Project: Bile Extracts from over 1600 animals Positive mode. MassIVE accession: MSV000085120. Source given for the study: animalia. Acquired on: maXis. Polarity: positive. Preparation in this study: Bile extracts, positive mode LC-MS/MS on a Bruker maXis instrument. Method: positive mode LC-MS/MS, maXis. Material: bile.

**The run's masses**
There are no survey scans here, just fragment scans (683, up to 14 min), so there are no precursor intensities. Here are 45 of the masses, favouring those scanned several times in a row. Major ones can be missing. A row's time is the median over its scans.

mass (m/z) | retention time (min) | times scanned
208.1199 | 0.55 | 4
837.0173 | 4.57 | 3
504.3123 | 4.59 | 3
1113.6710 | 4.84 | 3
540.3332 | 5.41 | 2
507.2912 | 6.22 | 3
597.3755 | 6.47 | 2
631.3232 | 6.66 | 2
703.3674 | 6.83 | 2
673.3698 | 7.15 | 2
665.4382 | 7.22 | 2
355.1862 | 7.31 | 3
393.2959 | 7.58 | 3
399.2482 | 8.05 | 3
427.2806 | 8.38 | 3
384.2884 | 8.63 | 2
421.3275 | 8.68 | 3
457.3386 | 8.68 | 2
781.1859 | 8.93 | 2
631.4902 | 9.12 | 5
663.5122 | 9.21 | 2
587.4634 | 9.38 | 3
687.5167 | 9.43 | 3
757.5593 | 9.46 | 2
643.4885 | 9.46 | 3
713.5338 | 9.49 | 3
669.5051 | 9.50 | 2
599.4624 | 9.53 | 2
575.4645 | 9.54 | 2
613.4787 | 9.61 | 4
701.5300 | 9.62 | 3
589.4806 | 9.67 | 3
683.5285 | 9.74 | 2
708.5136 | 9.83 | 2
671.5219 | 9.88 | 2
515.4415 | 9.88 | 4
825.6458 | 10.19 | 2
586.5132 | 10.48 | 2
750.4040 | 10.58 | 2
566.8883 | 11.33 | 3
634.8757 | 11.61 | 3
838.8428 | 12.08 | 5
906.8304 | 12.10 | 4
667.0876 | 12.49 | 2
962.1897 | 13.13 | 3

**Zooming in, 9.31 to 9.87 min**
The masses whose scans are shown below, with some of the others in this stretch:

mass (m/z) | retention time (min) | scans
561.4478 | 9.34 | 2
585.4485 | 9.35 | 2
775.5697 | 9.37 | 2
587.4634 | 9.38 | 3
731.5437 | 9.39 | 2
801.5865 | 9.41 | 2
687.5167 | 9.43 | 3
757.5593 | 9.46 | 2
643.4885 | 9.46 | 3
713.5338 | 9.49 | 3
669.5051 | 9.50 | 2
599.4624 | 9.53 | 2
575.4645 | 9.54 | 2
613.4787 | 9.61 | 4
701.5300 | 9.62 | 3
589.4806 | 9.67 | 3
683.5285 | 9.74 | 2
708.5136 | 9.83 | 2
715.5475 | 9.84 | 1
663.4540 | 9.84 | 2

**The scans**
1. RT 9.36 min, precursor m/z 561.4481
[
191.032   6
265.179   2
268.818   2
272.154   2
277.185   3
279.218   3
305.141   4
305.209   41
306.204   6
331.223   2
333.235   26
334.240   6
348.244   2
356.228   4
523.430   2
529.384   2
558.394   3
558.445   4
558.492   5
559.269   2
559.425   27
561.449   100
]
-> Tentative composition C33H62NaO5+. A better scan would help confirm this.

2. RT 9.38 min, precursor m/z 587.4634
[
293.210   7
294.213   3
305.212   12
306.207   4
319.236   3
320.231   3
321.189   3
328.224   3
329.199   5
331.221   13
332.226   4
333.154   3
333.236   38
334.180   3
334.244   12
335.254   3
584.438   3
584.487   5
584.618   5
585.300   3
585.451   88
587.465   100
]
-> Tentative composition C35H64NaO5+. A better scan would help confirm this.

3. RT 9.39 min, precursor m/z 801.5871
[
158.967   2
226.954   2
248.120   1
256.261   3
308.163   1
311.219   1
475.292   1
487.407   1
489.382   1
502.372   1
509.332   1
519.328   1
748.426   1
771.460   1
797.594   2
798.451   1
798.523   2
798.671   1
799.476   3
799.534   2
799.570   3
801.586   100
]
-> Tentative composition C44H83NO9P+. What was isolated is the M+1 isotope of that ion.

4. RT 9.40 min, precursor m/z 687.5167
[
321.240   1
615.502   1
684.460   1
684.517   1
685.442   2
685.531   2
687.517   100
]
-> Tentative composition C40H72NaO7+. This ion alone may not settle the call.

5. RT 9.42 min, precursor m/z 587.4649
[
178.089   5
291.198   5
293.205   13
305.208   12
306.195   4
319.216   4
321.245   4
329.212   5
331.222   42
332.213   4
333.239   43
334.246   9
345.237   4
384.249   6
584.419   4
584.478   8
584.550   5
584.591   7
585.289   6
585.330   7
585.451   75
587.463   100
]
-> Tentative composition C35H64NaO5+. A better scan would help confirm this. (p = 0.79).
Annotated peaks: 587.463: C35H64NaO5+ precursor; 345.237: C20H34NaO3+; 331.222: C19H32NaO3+; 321.245: C20H33O3+; 293.205: C16H30NaO3+; 291.198: C18H27O3+

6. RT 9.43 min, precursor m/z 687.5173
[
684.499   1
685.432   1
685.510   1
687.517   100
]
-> Tentative composition C40H72NaO7+. This ion alone may not settle the call.

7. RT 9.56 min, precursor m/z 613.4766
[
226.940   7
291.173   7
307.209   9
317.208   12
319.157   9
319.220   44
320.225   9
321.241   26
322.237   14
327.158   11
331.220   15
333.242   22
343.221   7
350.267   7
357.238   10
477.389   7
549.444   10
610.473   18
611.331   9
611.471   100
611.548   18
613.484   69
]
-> Tentative composition C37H66NaO5+. A better scan would help confirm this.

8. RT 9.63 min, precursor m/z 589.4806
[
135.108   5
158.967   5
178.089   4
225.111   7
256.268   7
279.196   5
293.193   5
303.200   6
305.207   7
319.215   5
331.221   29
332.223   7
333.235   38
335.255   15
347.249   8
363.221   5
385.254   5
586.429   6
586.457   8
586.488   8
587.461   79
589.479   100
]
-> The ion is C35H66NaO5+. A better scan would help confirm this.

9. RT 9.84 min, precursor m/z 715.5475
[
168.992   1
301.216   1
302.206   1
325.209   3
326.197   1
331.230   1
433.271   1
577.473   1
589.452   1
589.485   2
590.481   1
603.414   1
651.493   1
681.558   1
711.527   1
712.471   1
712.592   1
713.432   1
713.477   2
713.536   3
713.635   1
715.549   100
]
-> Losses from the precursor: H2S to 681.558.

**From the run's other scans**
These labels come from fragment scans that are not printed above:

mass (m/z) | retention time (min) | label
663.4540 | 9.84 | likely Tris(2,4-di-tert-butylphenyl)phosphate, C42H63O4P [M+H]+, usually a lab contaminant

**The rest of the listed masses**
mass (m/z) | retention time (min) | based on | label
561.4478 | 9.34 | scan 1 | tentatively C33H62NaO5+
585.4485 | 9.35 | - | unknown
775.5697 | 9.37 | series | likely a PEG-type polymer or detergent, in a series 44.026 Da apart in neutral mass
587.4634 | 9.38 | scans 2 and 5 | tentatively C35H64NaO5+
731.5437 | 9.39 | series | likely a PEG-type polymer or detergent, in a series 44.026 Da apart in neutral mass
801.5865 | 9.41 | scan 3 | perhaps an isotope peak of C44H83NO9P+
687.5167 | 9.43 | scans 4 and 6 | tentatively C40H72NaO7+, in a PEG-type series, so probably a contaminant
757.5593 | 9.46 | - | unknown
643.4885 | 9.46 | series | likely a PEG-type polymer or detergent, in a series 44.026 Da apart in neutral mass
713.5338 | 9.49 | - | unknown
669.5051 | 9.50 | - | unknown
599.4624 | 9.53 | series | likely a PEG-type polymer or detergent, in a series 44.026 Da apart in neutral mass
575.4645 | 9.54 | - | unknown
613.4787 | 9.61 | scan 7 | tentatively C37H66NaO5+
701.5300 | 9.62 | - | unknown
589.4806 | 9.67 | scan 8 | probably C35H66NaO5+
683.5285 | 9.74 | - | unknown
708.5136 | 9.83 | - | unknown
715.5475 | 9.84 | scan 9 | unknown